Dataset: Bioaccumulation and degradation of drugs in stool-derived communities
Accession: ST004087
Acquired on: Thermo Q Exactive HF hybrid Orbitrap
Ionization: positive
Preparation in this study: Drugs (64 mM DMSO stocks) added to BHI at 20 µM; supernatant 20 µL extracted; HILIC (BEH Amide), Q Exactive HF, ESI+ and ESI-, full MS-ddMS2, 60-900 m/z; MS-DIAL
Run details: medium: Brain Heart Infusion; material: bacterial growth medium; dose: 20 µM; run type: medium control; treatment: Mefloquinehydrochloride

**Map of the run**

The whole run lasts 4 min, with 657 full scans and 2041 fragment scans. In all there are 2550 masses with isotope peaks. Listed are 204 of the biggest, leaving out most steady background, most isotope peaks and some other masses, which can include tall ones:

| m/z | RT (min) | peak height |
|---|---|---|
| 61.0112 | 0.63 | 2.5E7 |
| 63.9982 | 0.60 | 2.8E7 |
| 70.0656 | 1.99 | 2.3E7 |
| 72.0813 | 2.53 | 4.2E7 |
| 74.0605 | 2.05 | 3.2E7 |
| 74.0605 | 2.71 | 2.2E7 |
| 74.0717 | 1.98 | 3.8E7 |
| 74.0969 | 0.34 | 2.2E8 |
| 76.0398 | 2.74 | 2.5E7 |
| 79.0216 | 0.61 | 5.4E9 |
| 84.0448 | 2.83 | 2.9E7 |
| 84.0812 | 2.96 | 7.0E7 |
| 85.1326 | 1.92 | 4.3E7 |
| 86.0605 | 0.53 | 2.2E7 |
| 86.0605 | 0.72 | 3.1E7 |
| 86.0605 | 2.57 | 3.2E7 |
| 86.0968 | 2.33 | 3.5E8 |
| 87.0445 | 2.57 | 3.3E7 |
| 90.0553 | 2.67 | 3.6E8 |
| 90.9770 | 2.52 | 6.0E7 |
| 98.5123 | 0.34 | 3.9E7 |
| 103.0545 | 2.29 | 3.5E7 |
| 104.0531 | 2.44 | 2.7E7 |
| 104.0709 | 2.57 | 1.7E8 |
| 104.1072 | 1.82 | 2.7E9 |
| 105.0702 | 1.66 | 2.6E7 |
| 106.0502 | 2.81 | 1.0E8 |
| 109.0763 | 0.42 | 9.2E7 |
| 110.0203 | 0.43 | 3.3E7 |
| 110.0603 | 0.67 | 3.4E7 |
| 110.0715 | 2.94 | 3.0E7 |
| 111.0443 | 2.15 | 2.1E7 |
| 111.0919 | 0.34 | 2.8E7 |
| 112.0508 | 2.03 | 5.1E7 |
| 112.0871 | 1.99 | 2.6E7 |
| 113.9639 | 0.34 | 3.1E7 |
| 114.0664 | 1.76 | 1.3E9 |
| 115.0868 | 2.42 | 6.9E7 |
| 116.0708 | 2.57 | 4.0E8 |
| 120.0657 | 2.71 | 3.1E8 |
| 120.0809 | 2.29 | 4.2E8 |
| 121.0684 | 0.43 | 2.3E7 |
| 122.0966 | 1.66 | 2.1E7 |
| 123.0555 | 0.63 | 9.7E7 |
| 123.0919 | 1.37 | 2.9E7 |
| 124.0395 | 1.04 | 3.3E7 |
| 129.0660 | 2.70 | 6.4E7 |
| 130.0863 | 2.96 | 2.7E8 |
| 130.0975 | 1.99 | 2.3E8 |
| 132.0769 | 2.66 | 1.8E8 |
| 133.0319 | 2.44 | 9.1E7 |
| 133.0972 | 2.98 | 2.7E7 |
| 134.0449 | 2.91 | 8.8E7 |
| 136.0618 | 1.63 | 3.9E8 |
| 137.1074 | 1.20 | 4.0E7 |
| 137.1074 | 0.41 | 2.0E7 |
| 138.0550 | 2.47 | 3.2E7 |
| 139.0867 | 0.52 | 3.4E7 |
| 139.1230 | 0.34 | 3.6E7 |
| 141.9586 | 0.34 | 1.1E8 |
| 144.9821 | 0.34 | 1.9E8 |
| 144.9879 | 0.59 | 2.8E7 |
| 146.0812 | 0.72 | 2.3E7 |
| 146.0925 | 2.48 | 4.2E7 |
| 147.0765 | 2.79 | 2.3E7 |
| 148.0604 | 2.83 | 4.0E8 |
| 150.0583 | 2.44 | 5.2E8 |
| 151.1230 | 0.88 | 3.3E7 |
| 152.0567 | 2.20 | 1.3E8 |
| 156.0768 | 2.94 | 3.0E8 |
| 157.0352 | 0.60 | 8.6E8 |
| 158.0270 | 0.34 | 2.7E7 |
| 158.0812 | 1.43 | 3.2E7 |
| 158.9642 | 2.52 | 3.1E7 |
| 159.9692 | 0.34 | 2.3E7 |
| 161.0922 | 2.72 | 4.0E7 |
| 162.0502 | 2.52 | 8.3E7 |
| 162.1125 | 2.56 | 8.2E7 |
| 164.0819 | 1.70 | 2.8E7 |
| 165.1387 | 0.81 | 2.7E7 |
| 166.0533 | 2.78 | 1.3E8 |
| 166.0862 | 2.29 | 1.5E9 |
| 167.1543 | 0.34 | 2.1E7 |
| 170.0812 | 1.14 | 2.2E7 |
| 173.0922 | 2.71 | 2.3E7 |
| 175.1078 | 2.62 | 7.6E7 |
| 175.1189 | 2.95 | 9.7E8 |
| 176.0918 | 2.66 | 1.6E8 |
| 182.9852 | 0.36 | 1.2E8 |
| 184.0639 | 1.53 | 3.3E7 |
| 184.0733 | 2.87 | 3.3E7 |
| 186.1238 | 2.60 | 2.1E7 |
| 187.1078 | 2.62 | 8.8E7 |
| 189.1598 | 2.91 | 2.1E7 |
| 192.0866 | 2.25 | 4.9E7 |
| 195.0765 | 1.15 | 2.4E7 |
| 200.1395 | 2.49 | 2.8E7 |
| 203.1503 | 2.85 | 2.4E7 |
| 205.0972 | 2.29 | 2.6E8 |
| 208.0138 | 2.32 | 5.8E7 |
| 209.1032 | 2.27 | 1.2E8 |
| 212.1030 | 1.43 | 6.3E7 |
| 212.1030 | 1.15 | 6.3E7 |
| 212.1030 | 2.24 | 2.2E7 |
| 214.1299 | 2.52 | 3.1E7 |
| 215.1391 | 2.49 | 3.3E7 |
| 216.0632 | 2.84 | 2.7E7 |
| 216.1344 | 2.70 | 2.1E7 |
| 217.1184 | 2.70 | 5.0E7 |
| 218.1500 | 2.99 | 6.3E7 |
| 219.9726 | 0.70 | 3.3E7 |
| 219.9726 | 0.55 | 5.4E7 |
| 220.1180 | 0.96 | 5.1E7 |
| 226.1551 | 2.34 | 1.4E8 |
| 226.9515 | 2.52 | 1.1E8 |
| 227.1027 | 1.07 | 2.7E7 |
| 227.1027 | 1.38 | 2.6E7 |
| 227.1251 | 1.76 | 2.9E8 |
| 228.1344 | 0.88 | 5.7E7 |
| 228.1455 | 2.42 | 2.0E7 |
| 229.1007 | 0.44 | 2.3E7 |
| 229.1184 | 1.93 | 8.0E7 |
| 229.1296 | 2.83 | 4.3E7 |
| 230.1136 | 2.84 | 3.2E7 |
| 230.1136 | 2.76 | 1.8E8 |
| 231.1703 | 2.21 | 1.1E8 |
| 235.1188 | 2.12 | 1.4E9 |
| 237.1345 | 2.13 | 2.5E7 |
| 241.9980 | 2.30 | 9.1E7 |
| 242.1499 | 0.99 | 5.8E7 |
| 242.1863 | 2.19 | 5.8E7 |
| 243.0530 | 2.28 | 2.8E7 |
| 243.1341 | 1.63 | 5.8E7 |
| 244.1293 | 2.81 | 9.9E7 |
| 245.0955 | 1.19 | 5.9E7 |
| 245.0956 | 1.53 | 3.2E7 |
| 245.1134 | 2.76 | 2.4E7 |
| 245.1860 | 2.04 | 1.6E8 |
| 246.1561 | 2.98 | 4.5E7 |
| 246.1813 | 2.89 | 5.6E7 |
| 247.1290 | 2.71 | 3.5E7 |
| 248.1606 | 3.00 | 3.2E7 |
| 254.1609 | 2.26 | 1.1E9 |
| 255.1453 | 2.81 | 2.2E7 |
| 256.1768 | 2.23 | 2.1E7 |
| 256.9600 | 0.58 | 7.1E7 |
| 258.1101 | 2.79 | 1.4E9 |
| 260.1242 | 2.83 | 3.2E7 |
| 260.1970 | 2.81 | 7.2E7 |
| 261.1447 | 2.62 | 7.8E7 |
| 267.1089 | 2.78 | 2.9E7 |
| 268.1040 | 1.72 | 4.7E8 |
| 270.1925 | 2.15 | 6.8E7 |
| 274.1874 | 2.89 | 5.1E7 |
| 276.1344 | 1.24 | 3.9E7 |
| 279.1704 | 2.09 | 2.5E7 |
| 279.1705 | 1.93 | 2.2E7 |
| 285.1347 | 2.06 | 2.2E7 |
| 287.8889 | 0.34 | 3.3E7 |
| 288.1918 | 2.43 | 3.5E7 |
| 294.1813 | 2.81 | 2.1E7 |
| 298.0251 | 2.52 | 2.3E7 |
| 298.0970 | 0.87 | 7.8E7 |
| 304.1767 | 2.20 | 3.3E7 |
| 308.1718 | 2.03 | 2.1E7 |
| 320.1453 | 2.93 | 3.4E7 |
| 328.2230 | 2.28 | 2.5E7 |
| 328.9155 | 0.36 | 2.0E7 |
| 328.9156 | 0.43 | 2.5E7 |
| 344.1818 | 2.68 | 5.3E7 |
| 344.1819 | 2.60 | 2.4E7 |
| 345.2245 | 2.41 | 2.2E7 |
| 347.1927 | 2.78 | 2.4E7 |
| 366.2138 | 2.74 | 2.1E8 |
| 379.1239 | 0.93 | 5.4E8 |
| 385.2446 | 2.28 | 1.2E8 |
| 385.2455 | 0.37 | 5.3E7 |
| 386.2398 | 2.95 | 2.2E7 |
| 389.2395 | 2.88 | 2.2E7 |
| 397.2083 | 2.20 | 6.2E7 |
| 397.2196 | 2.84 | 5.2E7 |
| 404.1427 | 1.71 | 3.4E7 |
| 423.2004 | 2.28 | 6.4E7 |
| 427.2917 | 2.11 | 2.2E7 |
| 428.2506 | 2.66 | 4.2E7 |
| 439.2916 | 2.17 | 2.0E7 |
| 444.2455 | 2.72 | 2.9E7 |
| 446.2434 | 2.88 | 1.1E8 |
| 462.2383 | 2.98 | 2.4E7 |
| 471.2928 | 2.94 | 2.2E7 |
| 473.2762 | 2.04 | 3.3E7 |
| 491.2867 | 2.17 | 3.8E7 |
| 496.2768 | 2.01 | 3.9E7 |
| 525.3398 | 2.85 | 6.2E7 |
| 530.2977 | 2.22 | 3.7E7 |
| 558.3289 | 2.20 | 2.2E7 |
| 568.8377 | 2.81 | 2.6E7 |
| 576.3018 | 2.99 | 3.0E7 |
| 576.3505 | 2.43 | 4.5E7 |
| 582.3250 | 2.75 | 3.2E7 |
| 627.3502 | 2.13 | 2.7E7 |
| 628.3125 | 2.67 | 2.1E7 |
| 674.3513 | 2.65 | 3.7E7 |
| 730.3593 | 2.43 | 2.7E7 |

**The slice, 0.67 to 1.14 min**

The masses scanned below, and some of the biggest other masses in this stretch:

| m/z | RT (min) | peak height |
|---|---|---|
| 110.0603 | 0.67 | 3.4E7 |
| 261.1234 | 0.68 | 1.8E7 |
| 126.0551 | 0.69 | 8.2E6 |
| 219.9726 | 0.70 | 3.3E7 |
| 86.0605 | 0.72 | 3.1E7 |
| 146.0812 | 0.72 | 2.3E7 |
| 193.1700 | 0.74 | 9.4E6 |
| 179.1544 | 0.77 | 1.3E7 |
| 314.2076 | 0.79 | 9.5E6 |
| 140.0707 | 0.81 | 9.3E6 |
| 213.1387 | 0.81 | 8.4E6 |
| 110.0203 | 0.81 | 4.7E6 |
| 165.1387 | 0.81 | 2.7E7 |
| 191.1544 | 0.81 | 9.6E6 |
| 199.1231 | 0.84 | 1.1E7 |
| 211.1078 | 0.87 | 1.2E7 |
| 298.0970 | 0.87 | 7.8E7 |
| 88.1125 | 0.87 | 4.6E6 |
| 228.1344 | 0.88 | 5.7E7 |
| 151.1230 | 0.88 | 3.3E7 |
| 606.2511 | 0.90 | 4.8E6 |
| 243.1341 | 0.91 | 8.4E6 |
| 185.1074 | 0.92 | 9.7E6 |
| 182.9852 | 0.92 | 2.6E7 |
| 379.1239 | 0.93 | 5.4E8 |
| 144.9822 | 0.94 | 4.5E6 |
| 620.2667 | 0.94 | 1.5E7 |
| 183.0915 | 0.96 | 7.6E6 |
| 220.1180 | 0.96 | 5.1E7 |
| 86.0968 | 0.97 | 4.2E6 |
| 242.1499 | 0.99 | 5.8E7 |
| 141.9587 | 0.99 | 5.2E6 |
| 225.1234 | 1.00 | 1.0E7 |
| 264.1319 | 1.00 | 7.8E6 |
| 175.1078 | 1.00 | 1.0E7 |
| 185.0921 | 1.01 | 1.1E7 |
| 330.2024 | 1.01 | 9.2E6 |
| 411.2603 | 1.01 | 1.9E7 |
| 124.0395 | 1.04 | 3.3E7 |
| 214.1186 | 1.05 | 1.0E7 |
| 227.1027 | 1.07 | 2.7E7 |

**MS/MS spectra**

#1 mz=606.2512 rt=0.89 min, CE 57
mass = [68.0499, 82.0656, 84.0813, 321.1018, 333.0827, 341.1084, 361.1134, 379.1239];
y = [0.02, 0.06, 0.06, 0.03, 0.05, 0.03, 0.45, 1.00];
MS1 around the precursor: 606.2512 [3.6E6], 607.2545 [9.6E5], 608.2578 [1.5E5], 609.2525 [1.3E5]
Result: Small ions: 84.0813 C5H10N+, 82.0656 C5H8N+. Formula candidates: C25H40N3O14+ 0.13.

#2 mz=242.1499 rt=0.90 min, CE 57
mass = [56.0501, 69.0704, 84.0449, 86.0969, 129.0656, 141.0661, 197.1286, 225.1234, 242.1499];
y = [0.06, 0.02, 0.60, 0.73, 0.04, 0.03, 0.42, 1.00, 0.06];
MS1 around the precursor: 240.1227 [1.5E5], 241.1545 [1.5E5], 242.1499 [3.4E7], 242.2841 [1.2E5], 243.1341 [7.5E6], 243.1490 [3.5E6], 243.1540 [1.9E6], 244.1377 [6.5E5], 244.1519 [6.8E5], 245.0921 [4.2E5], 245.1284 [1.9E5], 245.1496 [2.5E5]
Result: [M+H]+ of C11H19N3O3; a weak lead is CC(C)CC1NC(=O)C(CCC(N)=O)NC1=O or something close to it.
Peaks: m/z 56.0501 C3H6N+; m/z 84.0449 C4H6NO+; m/z 86.0969 C5H12N+; m/z 197.1286 C10H17N2O2+ (CH3NO lost); m/z 225.1234 C11H17N2O3+ (NH3 lost); m/z 242.1499 precursor

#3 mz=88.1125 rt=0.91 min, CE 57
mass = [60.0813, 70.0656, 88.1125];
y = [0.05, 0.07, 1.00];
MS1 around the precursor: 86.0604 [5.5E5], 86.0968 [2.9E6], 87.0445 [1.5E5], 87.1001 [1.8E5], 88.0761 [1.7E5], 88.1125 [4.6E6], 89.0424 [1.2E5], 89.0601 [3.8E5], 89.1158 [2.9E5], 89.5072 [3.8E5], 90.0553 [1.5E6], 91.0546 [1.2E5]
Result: The ion is C5H14N+. A better scan would help confirm this.

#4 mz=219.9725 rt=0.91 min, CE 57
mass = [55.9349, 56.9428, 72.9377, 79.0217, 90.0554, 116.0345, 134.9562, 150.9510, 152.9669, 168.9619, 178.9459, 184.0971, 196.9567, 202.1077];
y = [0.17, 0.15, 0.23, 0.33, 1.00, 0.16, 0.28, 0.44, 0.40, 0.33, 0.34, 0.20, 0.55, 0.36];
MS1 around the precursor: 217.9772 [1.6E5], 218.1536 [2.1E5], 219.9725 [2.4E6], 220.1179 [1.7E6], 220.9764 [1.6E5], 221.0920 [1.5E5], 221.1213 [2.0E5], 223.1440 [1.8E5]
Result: Likely iron adduct ion: FeC5H10NO3S+.

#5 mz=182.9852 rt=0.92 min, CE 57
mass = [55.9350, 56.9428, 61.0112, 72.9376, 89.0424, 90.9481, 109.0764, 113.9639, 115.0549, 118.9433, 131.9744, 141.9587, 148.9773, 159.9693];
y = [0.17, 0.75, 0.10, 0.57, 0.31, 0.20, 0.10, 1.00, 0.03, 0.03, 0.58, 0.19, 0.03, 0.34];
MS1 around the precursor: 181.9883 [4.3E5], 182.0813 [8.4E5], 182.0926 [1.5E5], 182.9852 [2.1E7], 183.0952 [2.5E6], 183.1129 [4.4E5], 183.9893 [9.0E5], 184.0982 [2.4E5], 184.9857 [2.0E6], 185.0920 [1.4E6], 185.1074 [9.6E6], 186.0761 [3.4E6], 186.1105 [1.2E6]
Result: Likely inorganic or metal-containing ion.

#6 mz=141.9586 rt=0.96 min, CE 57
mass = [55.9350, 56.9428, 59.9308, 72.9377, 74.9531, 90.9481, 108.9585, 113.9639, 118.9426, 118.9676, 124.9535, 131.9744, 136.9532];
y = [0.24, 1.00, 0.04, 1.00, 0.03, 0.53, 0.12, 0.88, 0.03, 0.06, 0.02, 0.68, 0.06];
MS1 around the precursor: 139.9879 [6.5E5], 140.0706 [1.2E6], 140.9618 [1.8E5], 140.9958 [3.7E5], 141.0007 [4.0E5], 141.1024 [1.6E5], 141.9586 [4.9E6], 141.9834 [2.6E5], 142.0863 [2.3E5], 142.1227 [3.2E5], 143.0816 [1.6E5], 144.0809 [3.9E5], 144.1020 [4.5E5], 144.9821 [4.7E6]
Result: Likely inorganic or metal-containing ion.

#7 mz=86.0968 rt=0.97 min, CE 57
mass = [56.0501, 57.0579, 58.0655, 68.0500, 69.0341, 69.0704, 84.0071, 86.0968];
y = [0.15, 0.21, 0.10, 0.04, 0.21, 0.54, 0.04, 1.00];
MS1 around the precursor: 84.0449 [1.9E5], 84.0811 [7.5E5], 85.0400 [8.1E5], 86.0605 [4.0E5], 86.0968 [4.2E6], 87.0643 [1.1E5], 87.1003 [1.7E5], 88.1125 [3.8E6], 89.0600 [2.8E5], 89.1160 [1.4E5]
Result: Ion C5H12N+, likely [M+H]+ of C5H11N; structure open.
Peaks: m/z 56.0501 C3H6N+ (C2H6 lost); m/z 58.0655 C3H8N+ (C2H4 lost); m/z 69.0704 C5H9+ (NH3 lost); m/z 86.0968 precursor
Chance of each structure for C5H11N [M+H]+: 15% pentan-2-imine, CCCC(C)=N; 10% Piperidine, C1CCNCC1; 75% other

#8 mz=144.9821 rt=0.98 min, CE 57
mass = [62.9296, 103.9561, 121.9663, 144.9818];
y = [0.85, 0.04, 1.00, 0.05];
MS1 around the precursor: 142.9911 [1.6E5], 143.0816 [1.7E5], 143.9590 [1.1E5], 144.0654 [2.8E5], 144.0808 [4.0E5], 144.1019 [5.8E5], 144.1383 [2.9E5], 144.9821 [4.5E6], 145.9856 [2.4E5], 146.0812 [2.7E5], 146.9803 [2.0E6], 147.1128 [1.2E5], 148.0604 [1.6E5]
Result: Likely inorganic or metal-containing ion.

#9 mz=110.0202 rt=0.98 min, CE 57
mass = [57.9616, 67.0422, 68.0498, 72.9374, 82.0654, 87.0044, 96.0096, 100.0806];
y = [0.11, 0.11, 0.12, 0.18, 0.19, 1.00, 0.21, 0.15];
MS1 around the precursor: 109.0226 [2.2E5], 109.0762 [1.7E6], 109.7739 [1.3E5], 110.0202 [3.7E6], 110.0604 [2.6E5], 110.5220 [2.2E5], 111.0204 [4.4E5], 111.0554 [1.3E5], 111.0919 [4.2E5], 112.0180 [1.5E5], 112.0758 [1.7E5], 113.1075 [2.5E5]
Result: Likely inorganic or metal-containing ion. A better scan would help confirm this.

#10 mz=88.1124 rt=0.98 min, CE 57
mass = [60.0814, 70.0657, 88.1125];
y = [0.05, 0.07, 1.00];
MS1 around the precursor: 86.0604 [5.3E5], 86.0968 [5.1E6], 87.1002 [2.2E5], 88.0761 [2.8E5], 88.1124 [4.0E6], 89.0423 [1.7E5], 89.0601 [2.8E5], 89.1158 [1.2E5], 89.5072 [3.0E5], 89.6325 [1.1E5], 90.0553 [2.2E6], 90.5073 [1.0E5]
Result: The ion is C5H14N+. A better scan would help confirm this.

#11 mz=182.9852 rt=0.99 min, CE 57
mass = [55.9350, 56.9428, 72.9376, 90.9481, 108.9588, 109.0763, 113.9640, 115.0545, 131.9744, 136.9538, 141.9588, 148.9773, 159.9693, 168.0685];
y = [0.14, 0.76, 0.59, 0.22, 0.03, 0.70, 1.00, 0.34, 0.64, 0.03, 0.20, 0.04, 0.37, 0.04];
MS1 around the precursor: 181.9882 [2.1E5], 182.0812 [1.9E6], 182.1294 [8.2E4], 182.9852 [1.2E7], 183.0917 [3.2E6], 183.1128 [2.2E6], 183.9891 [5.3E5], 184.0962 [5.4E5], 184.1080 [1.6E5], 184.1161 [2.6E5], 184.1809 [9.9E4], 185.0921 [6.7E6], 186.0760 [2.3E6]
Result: Likely inorganic or metal-containing ion.

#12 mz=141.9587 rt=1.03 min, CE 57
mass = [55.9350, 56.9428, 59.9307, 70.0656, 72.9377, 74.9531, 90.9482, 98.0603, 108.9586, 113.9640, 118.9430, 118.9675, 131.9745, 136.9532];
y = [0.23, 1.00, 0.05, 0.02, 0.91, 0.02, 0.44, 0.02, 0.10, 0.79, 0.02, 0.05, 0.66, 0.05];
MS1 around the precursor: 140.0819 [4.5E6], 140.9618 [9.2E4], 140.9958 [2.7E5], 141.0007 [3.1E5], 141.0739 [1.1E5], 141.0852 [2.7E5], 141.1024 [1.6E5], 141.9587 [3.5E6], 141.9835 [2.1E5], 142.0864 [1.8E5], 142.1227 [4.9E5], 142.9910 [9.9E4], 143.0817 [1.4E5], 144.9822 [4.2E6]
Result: Likely inorganic or metal-containing ion.

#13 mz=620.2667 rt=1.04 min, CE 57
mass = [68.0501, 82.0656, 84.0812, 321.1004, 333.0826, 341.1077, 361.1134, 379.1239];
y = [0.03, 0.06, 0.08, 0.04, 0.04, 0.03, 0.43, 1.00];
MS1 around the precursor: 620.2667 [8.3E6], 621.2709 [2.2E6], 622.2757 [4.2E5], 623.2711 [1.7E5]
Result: Small ions: 84.0812 C5H10N+, 82.0656 C5H8N+. Formula candidates: C26H42N3O14+ 0.10.

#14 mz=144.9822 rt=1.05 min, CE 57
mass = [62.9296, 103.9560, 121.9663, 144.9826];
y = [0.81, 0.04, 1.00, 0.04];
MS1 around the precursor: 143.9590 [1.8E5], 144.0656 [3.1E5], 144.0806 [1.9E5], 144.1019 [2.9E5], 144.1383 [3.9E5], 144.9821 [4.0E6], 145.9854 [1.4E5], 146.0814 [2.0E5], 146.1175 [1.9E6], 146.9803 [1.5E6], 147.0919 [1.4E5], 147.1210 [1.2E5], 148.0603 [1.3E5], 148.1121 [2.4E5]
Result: Likely inorganic or metal-containing ion.

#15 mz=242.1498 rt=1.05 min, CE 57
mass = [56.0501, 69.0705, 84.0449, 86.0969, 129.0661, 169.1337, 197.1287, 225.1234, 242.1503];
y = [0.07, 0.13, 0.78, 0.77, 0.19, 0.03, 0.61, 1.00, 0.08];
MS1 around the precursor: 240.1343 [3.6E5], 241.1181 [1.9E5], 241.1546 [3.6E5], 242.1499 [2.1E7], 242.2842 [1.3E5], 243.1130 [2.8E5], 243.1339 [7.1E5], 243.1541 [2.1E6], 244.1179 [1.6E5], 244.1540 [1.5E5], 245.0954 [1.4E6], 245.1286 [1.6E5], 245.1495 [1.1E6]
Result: [M+H]+ of C11H19N3O3; a weak lead is CC(C)CC1NC(=O)C(CCC(N)=O)NC1=O or something close to it. Class: Carboxylic acids and derivatives.
Peaks: m/z 56.0501 C3H6N+; m/z 69.0705 C5H9+; m/z 84.0449 C4H6NO+; m/z 86.0969 C5H12N+; m/z 129.0661 C5H9N2O2+; m/z 197.1287 C10H17N2O2+ (CH3NO lost); m/z 225.1234 C11H17N2O3+ (NH3 lost); m/z 242.1503 precursor

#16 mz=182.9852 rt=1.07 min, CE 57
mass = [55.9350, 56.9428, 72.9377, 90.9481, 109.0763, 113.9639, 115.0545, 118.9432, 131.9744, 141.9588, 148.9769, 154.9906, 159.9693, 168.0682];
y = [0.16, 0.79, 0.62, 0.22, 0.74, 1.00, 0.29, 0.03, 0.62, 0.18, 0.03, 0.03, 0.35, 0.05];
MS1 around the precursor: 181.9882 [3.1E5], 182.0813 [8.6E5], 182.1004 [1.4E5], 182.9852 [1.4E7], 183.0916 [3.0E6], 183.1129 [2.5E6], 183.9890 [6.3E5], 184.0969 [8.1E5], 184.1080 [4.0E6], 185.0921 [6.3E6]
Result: Likely inorganic or metal-containing ion.

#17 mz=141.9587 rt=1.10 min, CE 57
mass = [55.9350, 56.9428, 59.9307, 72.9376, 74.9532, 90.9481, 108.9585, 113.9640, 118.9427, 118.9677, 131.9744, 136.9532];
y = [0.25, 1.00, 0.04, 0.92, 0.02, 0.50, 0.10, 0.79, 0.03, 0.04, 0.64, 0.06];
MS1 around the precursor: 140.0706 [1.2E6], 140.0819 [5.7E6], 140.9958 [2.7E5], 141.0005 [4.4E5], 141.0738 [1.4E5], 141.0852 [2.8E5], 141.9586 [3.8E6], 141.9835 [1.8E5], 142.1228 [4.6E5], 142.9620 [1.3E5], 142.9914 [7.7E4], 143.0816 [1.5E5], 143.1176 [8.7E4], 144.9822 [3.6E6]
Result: Likely inorganic or metal-containing ion.

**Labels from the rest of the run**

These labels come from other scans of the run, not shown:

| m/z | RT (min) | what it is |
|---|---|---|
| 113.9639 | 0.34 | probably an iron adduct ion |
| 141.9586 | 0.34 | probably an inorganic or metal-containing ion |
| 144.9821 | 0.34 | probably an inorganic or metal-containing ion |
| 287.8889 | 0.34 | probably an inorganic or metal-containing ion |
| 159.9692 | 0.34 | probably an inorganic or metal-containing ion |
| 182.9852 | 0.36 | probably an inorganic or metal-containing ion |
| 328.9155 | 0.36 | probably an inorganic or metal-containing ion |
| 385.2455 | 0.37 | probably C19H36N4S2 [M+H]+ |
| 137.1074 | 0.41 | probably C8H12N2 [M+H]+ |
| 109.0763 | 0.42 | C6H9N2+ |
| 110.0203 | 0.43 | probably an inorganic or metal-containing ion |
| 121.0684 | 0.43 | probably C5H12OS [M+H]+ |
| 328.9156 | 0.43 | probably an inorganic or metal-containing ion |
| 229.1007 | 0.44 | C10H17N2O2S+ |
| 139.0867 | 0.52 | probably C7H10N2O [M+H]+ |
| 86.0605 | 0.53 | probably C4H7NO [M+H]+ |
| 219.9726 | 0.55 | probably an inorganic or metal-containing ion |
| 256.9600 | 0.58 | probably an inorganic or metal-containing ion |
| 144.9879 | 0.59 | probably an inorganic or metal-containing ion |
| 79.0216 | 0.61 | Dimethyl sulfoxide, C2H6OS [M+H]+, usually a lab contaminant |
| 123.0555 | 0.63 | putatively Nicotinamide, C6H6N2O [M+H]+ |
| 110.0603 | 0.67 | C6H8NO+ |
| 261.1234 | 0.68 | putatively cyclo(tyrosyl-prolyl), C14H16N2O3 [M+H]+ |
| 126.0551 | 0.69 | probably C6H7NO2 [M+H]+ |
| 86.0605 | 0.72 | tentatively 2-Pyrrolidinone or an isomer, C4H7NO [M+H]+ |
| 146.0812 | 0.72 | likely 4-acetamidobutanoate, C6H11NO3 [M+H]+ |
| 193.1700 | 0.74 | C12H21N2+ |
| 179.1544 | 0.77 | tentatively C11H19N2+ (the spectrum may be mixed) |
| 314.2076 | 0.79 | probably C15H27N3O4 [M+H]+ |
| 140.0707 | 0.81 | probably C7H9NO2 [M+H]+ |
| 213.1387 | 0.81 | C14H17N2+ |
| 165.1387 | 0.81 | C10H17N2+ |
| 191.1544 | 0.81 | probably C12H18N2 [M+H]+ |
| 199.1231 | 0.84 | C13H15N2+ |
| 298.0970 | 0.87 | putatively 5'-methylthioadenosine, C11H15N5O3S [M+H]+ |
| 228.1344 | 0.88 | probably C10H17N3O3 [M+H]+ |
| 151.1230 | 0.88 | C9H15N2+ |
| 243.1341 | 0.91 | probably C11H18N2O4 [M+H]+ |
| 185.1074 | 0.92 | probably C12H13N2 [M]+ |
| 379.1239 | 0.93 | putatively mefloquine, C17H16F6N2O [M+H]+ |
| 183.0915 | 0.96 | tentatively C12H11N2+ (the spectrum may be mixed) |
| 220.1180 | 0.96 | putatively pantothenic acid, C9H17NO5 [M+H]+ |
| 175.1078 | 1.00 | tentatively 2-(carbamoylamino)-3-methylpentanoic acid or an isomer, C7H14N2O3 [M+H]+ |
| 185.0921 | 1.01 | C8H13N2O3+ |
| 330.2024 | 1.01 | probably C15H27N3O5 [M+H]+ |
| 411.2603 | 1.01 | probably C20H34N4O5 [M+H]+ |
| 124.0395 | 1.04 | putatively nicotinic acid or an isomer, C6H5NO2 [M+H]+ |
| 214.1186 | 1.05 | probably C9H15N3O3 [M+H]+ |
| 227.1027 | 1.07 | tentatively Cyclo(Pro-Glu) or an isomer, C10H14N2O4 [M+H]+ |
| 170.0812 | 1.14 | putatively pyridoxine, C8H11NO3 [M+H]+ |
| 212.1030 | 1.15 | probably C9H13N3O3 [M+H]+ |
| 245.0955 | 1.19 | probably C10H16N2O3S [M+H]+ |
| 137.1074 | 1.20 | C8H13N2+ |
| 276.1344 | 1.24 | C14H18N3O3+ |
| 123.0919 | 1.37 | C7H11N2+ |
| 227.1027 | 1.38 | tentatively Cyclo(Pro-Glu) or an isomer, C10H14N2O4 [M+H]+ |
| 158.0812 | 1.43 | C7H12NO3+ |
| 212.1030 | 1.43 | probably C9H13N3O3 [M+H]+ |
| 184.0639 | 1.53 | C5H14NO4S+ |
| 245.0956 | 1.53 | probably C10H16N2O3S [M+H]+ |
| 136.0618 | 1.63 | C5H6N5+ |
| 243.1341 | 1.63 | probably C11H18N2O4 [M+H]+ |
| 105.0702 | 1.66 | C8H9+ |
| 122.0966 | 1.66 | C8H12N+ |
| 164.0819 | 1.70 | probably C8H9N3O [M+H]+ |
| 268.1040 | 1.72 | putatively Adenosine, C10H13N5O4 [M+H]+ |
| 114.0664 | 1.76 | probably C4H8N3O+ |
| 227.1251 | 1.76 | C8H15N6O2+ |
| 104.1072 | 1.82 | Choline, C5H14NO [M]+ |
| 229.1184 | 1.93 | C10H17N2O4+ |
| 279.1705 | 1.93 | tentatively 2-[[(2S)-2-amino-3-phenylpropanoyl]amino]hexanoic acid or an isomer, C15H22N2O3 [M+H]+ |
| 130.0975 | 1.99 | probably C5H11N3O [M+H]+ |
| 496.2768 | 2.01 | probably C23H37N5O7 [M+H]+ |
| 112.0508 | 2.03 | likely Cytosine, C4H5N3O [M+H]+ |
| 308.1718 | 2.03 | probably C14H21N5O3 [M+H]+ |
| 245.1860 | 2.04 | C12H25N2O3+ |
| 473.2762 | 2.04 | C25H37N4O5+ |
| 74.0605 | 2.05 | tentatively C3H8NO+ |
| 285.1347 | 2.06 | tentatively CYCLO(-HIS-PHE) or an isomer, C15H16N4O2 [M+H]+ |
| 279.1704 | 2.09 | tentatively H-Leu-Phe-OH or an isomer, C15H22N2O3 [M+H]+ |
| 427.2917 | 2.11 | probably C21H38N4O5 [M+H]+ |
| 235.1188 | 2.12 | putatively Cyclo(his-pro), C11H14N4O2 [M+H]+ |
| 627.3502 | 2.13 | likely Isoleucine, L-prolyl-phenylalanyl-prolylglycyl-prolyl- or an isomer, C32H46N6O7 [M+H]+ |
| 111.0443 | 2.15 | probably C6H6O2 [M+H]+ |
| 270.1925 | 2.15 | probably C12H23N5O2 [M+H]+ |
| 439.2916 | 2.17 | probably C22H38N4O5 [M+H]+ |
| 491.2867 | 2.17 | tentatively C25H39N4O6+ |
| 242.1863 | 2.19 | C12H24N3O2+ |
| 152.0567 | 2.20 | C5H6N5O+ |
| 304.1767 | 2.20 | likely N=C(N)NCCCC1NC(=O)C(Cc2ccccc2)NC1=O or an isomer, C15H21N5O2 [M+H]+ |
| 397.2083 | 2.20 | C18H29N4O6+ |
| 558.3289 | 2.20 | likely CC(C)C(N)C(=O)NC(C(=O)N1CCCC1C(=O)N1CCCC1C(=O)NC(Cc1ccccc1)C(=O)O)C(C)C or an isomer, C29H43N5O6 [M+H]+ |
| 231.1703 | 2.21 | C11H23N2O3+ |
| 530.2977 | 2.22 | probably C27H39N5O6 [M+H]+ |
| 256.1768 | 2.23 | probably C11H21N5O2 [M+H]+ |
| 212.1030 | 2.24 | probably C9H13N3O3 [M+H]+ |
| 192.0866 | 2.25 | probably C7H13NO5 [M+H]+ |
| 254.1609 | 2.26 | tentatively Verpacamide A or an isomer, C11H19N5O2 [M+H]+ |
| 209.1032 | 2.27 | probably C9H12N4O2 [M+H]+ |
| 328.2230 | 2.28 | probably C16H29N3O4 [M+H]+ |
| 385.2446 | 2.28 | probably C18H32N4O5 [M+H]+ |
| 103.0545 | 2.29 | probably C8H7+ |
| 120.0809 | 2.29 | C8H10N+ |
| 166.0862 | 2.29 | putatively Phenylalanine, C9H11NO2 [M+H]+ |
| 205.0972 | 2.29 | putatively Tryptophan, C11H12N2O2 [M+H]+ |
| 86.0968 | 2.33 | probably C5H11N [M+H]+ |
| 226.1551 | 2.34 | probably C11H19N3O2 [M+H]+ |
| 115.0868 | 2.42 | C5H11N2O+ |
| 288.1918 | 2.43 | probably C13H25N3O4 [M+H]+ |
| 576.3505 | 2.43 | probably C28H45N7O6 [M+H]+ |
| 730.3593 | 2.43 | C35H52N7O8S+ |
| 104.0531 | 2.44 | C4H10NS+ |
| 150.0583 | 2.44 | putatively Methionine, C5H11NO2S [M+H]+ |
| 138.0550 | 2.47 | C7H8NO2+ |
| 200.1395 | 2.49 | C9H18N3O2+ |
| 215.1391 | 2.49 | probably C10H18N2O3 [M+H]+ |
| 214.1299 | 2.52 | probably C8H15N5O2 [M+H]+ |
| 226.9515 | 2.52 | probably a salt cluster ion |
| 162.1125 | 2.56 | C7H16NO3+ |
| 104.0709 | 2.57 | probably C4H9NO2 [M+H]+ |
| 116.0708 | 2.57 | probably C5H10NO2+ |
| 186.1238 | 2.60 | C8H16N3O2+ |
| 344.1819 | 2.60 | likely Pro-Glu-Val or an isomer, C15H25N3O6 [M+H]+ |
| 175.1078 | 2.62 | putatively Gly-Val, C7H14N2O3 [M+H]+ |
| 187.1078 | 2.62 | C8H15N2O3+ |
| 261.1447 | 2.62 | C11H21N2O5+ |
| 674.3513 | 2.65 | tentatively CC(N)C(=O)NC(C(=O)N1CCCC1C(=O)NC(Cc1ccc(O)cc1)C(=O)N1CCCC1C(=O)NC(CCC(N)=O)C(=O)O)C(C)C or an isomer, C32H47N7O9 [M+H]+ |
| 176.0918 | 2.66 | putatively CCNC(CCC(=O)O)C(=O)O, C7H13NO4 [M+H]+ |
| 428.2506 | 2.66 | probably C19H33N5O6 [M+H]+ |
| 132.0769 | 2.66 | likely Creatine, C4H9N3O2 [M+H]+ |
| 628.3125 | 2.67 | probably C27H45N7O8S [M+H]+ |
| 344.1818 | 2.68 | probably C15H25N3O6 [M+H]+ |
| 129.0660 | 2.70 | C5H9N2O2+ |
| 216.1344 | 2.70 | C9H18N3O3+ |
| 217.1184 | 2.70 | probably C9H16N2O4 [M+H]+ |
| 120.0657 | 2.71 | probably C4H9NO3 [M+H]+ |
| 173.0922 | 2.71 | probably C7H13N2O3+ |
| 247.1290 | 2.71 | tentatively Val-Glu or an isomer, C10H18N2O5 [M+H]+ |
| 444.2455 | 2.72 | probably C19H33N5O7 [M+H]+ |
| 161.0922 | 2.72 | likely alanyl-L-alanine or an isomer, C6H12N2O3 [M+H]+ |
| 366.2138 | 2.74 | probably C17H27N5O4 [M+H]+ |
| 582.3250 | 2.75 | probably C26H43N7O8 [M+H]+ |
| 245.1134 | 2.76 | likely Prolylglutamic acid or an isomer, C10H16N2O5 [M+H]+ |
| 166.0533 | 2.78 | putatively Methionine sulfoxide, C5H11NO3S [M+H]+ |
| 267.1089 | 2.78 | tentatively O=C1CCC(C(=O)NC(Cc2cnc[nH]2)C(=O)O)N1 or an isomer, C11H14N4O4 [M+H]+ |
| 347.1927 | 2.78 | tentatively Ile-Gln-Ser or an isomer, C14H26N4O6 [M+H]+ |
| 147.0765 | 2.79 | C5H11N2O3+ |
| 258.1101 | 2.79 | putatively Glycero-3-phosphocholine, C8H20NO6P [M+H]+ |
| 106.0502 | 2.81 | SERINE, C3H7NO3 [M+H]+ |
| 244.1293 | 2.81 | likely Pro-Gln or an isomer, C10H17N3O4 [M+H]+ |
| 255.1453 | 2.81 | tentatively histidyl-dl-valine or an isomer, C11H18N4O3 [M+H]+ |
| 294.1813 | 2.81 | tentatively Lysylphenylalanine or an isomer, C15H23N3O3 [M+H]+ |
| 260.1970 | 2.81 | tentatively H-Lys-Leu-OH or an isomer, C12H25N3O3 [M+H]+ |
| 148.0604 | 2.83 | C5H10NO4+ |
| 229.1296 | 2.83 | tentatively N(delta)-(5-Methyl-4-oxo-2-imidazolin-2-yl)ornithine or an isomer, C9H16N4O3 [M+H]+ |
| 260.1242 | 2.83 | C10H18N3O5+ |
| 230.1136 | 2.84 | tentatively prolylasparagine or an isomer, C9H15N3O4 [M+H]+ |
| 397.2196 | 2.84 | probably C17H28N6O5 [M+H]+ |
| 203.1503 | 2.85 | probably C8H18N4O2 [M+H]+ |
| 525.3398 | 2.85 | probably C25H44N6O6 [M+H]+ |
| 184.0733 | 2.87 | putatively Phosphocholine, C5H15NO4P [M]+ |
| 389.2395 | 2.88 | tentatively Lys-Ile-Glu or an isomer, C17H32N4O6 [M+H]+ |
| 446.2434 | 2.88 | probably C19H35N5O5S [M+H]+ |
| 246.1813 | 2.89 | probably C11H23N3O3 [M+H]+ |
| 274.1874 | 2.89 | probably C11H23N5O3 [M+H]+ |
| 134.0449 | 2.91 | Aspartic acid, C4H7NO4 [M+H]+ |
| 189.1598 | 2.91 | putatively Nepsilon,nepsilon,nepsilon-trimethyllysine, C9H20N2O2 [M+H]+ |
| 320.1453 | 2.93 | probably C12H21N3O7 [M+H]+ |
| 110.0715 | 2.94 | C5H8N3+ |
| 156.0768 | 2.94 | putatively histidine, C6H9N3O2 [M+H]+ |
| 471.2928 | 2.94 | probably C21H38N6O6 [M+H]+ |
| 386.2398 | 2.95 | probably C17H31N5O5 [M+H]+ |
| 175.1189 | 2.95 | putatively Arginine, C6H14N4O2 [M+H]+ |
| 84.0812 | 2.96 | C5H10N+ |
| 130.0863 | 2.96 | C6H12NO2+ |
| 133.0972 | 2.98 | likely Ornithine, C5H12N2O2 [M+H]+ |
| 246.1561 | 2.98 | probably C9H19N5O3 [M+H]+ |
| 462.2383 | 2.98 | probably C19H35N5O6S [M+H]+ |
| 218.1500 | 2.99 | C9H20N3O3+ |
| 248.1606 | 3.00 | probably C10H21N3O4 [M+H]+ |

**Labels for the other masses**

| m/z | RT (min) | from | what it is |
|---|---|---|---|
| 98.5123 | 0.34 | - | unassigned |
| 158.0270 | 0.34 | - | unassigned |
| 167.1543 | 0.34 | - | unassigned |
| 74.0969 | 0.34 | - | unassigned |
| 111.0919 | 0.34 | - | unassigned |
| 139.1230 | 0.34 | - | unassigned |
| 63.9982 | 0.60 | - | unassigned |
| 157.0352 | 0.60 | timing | probably [2M+H]+ of the molecule that gives 79.0216 (Dimethyl sulfoxide), usually a lab contaminant |
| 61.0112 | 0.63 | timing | probably [M+H-H2O]+ of the molecule that gives 79.0216 (Dimethyl sulfoxide), usually a lab contaminant |
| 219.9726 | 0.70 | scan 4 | probably an iron adduct ion |
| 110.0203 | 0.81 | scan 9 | probably an inorganic or metal-containing ion |
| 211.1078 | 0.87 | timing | probably [M+H-NH3]+ of the molecule that gives 228.1344 (C10H17N3O3) |
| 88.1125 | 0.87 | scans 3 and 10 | probably C5H14N+ |
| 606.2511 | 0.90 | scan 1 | unassigned |
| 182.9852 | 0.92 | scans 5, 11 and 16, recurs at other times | probably an inorganic or metal-containing ion (perhaps background, or a peak's tail) |
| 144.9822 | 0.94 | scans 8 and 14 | probably an inorganic or metal-containing ion |
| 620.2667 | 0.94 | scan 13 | unassigned |
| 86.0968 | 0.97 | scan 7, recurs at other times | probably C5H11N [M+H]+ (perhaps background, or a peak's tail) |
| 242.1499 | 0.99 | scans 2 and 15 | tentatively CC(C)CC1NC(=O)C(CCC(N)=O)NC1=O or an isomer, C11H19N3O3 [M+H]+ |
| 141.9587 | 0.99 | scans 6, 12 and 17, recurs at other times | probably an inorganic or metal-containing ion (perhaps background, or a peak's tail) |
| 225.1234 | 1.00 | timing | probably [M+H-NH3]+ of the molecule that gives 242.1499 (tentatively CC(C)CC1NC(=O)C(CCC(N)=O)NC1=O or an isomer) |
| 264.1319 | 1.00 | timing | probably [M+Na]+ of the molecule that gives 242.1499 (tentatively CC(C)CC1NC(=O)C(CCC(N)=O)NC1=O or an isomer) |
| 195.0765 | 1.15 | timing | probably [M+H-NH3]+ of the molecule that gives 212.1030 (C9H13N3O3) |
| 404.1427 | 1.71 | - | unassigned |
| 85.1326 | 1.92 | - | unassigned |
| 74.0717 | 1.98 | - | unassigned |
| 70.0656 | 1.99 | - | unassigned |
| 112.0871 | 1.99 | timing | probably [M+H-H2O]+ of the molecule that gives 130.0975 (C5H11N3O) |
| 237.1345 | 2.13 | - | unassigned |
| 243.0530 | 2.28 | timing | probably [M+K]+ of the molecule that gives 205.0972 (putatively Tryptophan) |
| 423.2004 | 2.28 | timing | probably [M+K]+ of the molecule that gives 385.2446 (C18H32N4O5) |
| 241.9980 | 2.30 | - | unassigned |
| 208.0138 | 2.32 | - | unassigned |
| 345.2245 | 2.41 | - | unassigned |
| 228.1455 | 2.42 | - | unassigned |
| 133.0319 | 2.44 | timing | probably [M+H-NH3]+ of the molecule that gives 150.0583 (putatively Methionine) |
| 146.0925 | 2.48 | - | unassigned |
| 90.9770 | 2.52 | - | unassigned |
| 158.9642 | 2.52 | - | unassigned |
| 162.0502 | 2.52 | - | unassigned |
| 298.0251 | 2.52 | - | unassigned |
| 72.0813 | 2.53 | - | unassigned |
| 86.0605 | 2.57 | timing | probably [M+H-H2O]+ of the molecule that gives 104.0709 (C4H9NO2) |
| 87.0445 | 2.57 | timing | probably [M+H-NH3]+ of the molecule that gives 104.0709 (C4H9NO2) |
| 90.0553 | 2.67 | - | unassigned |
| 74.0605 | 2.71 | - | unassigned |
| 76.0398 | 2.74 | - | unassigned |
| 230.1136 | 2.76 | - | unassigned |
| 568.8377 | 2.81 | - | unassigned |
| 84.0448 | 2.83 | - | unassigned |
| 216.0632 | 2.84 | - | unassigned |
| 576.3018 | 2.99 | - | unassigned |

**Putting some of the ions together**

- At 0.61 min, 3 masses probably come from one molecule, Dimethyl sulfoxide (C2H6OS), usually a lab contaminant: 79.0216 [M+H]+, 61.0112 [M+H-H2O]+ and 157.0352 [2M+H]+.
- At 0.88 min, 2 masses probably come from one molecule, C10H17N3O3: 228.1344 [M+H]+ and 211.1078 [M+H-NH3]+.
- At 0.99 min, 3 masses probably come from one molecule, tentatively CC(C)CC1NC(=O)C(CCC(N)=O)NC1=O or an isomer (C11H19N3O3): 242.1499 [M+H]+, 264.1319 [M+Na]+ and 225.1234 [M+H-NH3]+.
- At 1.15 min, 2 masses probably come from one molecule, C9H13N3O3: 212.1030 [M+H]+ and 195.0765 [M+H-NH3]+.
- At 1.99 min, 2 masses probably come from one molecule, C5H11N3O: 130.0975 [M+H]+ and 112.0871 [M+H-H2O]+.
- At 2.28 min, 2 masses probably come from one molecule, C18H32N4O5: 385.2446 [M+H]+ and 423.2004 [M+K]+.
- At 2.29 min, 2 masses probably come from one molecule, putatively Tryptophan (C11H12N2O2): 205.0972 [M+H]+ and 243.0530 [M+K]+.
- At 2.44 min, 2 masses probably come from one molecule, putatively Methionine (C5H11NO2S): 150.0583 [M+H]+ and 133.0319 [M+H-NH3]+.
- At 2.57 min, 3 masses probably come from one molecule, C4H9NO2: 104.0709 [M+H]+, 86.0605 [M+H-H2O]+ and 87.0445 [M+H-NH3]+.